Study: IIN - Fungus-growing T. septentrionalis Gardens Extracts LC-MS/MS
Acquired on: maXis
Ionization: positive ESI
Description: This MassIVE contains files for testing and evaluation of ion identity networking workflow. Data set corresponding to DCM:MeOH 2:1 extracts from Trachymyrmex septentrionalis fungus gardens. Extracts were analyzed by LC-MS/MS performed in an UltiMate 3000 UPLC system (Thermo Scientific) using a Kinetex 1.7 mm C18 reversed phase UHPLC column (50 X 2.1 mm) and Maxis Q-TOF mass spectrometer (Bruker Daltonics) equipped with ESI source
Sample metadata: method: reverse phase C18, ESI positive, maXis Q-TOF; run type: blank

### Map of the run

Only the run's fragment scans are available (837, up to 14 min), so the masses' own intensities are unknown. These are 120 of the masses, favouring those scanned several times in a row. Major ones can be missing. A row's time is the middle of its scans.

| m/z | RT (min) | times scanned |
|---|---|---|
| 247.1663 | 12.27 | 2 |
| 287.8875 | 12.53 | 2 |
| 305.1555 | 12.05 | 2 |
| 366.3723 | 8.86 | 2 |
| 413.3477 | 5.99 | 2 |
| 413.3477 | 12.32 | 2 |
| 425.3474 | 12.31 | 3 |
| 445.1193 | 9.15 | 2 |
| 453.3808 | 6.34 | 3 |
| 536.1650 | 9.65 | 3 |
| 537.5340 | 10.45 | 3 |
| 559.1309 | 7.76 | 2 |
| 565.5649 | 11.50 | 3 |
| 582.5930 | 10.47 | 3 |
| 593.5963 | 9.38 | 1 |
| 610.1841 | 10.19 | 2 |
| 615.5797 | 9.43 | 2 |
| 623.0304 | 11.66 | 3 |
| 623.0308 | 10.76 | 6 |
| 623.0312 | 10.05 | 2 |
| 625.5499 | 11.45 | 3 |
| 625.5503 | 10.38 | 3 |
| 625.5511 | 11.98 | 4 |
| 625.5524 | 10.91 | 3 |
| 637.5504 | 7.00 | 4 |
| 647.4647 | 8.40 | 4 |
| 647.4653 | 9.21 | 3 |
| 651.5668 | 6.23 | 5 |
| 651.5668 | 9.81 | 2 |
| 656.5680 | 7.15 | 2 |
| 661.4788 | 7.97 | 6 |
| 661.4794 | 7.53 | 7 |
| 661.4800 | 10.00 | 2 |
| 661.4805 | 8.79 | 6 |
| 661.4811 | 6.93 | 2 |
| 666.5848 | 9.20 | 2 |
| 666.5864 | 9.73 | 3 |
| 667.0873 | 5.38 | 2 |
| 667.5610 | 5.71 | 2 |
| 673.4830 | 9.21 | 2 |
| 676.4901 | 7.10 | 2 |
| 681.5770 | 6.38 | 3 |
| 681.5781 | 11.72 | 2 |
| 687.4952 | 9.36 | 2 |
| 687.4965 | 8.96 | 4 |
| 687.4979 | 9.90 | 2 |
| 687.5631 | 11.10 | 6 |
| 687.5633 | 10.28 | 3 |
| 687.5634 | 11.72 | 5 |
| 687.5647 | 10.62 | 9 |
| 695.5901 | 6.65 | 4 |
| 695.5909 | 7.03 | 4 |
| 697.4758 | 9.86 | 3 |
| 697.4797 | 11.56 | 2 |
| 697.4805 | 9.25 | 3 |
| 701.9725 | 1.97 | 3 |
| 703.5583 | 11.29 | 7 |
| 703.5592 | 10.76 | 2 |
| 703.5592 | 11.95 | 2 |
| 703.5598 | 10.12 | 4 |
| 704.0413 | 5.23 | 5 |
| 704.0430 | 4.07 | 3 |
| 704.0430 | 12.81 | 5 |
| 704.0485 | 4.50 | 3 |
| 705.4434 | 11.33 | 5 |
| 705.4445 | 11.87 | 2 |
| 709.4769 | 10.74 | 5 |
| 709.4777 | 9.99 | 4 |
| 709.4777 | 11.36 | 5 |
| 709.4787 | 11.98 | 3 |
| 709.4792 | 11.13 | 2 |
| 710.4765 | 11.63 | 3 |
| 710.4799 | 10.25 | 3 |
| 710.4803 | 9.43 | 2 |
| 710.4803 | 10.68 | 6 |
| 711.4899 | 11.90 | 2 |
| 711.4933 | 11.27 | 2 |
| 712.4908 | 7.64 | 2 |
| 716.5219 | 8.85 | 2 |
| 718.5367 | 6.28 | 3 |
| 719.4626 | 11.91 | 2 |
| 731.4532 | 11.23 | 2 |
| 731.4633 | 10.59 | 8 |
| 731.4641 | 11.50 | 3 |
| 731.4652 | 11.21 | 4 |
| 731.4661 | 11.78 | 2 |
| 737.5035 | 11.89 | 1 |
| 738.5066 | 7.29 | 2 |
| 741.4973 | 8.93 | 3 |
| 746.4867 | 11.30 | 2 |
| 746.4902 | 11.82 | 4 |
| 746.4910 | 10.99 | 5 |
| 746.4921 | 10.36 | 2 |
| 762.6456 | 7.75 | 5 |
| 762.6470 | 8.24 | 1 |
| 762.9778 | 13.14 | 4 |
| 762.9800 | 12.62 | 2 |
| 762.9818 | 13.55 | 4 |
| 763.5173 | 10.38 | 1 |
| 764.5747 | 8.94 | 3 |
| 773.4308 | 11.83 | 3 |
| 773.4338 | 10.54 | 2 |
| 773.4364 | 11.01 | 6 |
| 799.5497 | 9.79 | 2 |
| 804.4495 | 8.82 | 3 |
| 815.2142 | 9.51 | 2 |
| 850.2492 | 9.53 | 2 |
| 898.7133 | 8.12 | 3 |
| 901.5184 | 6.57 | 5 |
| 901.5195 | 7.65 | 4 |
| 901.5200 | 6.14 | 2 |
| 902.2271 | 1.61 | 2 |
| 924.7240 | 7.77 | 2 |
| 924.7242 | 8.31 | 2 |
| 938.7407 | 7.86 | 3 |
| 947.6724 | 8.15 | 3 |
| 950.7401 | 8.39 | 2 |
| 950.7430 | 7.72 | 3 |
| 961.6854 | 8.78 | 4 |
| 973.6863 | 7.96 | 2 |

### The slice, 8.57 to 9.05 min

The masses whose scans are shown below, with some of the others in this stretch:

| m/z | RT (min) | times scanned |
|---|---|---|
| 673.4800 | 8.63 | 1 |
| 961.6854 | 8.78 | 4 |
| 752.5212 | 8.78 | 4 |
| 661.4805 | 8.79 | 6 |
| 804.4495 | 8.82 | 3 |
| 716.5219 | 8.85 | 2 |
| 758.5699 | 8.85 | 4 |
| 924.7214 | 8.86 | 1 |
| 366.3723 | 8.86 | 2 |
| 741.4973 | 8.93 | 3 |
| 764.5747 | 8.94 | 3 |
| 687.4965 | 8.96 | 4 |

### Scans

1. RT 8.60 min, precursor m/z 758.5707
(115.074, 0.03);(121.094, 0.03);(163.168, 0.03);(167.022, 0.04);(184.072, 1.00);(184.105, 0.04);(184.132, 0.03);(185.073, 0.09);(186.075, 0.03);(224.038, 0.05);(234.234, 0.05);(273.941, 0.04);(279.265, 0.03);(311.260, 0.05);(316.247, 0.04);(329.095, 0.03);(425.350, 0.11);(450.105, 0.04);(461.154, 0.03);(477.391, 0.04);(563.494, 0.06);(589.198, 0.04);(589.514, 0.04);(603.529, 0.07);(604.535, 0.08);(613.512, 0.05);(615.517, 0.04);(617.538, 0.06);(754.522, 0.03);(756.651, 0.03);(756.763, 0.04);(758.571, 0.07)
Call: [M+H]+ of PC 34:2, C42H80NO8P (rule-based lipid annotation). Sum composition; the individual chains are not resolved.
Fragment ions:
  758.571 precursor
  316.247 C17H34NO4+
  184.072 C5H15NO4P+

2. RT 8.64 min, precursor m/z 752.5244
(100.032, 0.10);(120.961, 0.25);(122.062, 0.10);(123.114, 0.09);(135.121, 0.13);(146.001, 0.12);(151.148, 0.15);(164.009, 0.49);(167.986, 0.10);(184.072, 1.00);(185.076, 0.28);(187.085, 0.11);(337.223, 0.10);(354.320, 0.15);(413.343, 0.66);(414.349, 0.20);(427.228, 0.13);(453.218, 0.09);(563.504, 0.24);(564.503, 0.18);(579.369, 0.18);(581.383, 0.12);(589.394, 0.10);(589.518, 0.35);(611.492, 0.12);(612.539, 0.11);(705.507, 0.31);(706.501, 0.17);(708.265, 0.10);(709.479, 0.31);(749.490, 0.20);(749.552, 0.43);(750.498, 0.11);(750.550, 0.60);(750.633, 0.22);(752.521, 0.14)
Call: phosphatidylcholine; PC 34:5; C42H74NO8P; [M+H]+.
Fragment ions:
  752.521 precursor
  709.479 C40H70O8P+ loss of C2H5N
  589.518 C38H69O4+ loss of C4H6NO4P
  563.504 C36H67O4+ loss of C6H8NO4P
  427.228 C22H36O6P+
  413.343 C28H45O2+
  184.072 C5H15NO4P+
  151.148 C11H19+

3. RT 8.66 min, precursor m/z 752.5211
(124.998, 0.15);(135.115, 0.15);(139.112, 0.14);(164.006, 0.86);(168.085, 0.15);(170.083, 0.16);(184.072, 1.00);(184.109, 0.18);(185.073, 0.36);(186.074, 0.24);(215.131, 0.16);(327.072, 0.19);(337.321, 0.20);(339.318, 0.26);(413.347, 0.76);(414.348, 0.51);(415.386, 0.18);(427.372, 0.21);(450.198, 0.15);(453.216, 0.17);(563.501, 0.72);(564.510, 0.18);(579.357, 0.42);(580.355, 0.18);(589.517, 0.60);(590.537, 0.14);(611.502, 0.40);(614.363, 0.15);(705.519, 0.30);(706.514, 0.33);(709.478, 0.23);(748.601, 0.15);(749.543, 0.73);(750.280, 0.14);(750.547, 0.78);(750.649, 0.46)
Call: Ion formula probably C40H76NNaO8P+. Estimated probability 0.57.
Fragment ions:
  709.478 C38H71NaO8P+ loss of C2H5N
  706.514 C39H74NNaO6P+ loss of CH2O2
  168.085 C5H14NO5+
  139.112 C9H15O+

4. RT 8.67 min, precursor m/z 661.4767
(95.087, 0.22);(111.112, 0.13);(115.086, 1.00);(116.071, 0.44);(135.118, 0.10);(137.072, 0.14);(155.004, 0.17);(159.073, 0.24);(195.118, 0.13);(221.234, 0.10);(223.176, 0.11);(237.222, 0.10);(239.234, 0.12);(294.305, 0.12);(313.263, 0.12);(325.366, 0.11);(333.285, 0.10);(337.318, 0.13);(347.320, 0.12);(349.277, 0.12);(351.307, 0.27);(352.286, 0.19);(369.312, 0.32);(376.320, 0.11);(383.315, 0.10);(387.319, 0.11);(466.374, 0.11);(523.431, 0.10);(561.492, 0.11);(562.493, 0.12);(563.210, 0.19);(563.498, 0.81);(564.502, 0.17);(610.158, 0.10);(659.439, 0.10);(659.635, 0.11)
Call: Ion formula probably C36H70O8P+. A better scan would help confirm this. Much of the strong signal is not assigned to this ion.

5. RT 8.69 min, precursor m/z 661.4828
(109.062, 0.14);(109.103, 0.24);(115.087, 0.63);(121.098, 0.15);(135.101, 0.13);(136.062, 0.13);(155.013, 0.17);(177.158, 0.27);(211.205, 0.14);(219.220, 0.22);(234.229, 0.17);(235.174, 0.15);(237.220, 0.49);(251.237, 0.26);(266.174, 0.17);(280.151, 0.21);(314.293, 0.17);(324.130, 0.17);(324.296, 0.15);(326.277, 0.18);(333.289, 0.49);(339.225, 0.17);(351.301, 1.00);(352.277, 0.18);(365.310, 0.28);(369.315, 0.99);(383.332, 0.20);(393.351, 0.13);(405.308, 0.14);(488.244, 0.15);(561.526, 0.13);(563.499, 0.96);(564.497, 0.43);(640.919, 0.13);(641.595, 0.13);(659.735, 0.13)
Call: Ion formula probably C36H70O8P+. A better scan would help confirm this.

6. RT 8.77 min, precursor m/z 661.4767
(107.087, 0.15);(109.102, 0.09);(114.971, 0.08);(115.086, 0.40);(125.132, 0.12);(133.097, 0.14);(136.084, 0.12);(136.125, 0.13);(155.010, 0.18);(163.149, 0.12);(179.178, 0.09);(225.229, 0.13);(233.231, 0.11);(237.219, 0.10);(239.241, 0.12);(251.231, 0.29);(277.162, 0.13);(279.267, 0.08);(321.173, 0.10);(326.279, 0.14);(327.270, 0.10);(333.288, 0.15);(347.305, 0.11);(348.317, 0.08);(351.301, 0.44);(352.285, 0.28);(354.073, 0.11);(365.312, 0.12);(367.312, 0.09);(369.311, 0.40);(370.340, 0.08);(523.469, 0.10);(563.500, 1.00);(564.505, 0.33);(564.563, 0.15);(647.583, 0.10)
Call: Probably PA 33:1, C36H69O8P, as [M+H]+.

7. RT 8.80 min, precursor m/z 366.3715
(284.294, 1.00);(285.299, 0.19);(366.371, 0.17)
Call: Likely N-cyclohexyloctadecanamide, CCCCCCCCCCCCCCCCCC(=O)NC1CCCCC1 or a close isomer (C24H47NO, [M+H]+). Estimated probability 0.78. Class: Fatty Acyls.
Fragment ions:
  366.371 precursor
  284.294 C18H38NO+ loss of C6H10

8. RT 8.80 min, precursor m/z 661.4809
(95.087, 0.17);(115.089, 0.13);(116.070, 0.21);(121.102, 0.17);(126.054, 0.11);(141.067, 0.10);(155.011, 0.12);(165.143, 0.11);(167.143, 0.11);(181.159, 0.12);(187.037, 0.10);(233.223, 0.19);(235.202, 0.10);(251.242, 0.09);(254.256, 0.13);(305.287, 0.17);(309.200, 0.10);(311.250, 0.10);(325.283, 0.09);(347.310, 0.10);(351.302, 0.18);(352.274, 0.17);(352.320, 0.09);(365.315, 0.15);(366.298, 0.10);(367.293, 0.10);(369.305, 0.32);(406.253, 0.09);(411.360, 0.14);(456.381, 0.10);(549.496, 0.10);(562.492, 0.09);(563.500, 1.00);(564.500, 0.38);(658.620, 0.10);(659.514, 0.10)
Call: Ion formula probably C36H70O8P+. A better scan would help confirm this.

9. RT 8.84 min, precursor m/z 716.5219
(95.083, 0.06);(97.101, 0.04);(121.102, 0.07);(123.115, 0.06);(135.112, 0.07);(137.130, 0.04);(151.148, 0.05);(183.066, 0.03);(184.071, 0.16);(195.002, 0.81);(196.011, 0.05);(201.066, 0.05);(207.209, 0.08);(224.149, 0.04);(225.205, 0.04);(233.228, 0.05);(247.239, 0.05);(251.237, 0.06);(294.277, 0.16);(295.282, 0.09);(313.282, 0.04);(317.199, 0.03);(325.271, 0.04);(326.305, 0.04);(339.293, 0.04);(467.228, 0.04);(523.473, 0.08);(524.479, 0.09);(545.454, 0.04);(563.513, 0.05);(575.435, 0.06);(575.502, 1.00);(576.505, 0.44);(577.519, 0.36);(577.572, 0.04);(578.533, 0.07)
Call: Ion formula C39H75NO8P+; adduct and structure open. Estimated probability 0.98. Class: Glycerophospholipids.
Fragment ions:
  577.519 C37H69O4+ loss of C2H6NO4P
  575.502 C37H67O4+ loss of C2H8NO4P
  563.513 C33H72O4P+ loss of C6H3NO4
  545.454 C35H61O4+
  523.473 C33H63O4+ loss of C6H12NO4P
  294.277 C19H36NO+
  251.237 C17H31O+
  233.228 C17H29+
  207.209 C15H27+
  201.066 C9H14O3P+
  151.148 C11H19+
  121.102 C9H13+

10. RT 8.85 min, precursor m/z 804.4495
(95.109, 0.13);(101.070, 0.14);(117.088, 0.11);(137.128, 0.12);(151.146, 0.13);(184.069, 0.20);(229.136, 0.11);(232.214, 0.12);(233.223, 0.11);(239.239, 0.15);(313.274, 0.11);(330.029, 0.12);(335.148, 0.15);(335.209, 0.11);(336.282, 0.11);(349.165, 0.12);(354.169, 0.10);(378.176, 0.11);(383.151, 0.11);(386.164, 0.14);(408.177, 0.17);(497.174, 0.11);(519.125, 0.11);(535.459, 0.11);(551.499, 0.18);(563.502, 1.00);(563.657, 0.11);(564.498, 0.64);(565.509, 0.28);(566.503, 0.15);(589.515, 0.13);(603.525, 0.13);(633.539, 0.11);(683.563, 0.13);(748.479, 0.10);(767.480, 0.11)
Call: Fragments with one fitting formula: 101.070 C4H9N2O+. Formula: undetermined. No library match.

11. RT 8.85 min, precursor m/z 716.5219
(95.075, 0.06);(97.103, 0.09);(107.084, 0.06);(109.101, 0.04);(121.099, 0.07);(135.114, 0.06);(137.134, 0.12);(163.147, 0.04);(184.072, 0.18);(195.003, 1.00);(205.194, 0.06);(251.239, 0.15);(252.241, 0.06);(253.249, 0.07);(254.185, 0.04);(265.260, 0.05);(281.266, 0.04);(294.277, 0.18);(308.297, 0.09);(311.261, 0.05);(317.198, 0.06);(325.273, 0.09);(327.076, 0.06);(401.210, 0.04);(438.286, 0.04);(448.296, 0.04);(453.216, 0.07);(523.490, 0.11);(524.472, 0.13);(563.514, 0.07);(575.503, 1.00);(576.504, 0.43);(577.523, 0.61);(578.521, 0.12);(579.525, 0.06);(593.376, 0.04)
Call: Ion formula C39H75NO8P+; adduct and structure open. Estimated probability 0.95. Class: Glycerophospholipids.
Fragment ions:
  577.523 C37H69O4+ loss of C2H6NO4P
  575.503 C37H67O4+ loss of C2H8NO4P
  563.514 C33H72O4P+ loss of C6H3NO4
  523.490 C37H63O+
  401.210 C20H34O6P+
  325.273 C20H37O3+
  308.297 C20H38NO+
  294.277 C19H36NO+
  205.194 C15H25+
  184.072 C5H15NO4P+
  163.147 C12H19+
  109.101 C8H13+
  107.084 C8H11+

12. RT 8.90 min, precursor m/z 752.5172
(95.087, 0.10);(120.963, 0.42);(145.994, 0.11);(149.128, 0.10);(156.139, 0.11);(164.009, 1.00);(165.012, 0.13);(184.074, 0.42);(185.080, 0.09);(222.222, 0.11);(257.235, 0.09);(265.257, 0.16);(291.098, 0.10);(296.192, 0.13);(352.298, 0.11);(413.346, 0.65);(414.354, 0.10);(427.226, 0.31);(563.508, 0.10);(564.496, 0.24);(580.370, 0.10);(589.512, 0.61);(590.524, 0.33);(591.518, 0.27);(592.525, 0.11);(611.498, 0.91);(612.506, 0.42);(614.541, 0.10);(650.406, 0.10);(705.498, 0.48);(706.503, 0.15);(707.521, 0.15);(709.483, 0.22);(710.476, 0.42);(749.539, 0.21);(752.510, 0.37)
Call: Ion formula probably C40H76NNaO8P+. Estimated probability 0.63.
Fragment ions:
  710.476 C37H70NNaO8P+ loss of C3H6
  709.483 C38H71NaO8P+ loss of C2H5N
  611.498 C38H68NaO4+ loss of C2H8NO4P
  580.370 C30H56NNaO6P+ loss of C10H20O2
  427.226 C22H36O6P+
  414.354 C24H48NO4+
  222.222 C15H28N+
  164.009 C2H8NNaO4P+
  156.139 C9H18NO+

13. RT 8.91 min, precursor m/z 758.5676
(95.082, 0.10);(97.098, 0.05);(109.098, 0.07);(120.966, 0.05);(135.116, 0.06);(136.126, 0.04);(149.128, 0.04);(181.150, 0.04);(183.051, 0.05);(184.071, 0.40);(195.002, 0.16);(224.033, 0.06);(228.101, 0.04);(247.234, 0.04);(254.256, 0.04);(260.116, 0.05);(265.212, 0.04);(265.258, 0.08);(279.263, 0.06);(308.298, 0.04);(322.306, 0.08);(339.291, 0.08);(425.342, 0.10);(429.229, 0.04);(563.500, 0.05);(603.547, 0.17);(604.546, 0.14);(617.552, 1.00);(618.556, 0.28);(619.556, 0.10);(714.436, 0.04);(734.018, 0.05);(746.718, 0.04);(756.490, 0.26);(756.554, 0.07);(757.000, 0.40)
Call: Ion formula C42H81NO8P+; adduct and structure open.

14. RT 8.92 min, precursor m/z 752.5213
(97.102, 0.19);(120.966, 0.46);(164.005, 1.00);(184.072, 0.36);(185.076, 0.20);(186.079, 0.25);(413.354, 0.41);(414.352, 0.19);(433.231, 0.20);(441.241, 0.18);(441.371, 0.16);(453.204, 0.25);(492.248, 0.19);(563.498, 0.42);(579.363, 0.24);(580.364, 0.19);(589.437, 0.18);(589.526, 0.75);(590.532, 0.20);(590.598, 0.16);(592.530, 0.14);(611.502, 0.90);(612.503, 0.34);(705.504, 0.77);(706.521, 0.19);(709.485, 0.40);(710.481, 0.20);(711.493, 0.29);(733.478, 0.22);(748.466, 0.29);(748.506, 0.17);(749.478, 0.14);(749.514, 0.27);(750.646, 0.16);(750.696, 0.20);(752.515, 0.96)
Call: Ion formula C40H76NNaO8P+; adduct and structure open. This ion alone may not settle the call.

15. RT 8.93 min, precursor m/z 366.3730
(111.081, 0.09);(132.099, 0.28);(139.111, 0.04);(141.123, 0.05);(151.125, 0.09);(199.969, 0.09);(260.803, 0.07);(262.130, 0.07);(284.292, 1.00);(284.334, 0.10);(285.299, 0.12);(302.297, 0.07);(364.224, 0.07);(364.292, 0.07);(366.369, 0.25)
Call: Ion formula probably C24H48NO+. Estimated probability 0.68.
Fragment ions:
  366.369 precursor
  284.292 C18H38NO+ loss of C6H10
  111.081 C7H11O+

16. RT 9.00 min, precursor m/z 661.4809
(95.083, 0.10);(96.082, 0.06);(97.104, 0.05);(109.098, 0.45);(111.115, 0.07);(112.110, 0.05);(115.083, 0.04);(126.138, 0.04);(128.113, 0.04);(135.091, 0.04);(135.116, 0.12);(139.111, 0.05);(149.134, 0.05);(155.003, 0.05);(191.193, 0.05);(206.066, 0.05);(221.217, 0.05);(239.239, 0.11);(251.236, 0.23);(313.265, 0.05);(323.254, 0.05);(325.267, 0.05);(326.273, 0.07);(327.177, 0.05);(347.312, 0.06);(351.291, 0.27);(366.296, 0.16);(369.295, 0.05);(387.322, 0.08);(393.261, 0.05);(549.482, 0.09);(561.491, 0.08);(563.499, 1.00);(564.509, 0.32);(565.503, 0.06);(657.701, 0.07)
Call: Probably PA 33:1, C36H69O8P, as [M+H]+. Estimated probability 0.74.
Fragment ions:
  563.499 C36H67O4+ loss of H3PO4
  561.491 C36H65O4+
  351.291 C22H39O3+
  251.236 C17H31O+
  239.239 C16H31O+
  139.111 C9H15O+
  135.116 C10H15+

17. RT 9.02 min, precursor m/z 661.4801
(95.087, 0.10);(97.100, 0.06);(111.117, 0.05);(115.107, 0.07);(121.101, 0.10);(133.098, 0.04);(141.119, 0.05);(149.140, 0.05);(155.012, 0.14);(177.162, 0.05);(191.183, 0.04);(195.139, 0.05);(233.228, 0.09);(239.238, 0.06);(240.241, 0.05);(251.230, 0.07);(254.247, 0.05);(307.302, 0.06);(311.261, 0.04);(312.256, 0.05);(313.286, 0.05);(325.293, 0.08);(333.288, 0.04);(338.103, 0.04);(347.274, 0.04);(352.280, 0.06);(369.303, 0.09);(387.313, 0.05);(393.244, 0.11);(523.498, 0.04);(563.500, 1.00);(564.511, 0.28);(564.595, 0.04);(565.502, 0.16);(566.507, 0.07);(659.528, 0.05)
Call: Probably PA 33:1, C36H69O8P, as [M+H]+. Estimated probability 0.86.
Fragment ions:
  563.500 C36H67O4+ loss of H3PO4
  387.313 C22H43O5+
  347.274 C26H35+
  239.238 C16H31O+
  233.228 C17H29+
  195.139 C12H19O2+
  177.162 C13H21+
  121.101 C9H13+
  111.117 C8H15+
  97.100 C7H13+

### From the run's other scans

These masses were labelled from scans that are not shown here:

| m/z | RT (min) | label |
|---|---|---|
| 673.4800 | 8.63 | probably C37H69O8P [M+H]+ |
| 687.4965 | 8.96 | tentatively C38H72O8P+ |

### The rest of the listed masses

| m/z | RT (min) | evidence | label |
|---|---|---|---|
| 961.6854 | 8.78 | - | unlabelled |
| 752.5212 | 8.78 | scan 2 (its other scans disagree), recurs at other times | PC 34:5, C42H74NO8P [M+H]+ (perhaps background, or a peak's tail) |
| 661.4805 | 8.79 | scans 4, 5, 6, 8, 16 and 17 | likely PA 33:1, C36H69O8P [M+H]+ |
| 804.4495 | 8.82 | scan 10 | unlabelled |
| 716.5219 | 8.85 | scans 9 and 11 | C39H75NO8P+ |
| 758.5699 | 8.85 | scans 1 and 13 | PC 34:2, C42H80NO8P [M+H]+ |
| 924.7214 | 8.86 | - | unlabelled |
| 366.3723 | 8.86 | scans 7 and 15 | likely N-cyclohexyloctadecanamide or an isomer, C24H47NO [M+H]+, usually a lab contaminant |
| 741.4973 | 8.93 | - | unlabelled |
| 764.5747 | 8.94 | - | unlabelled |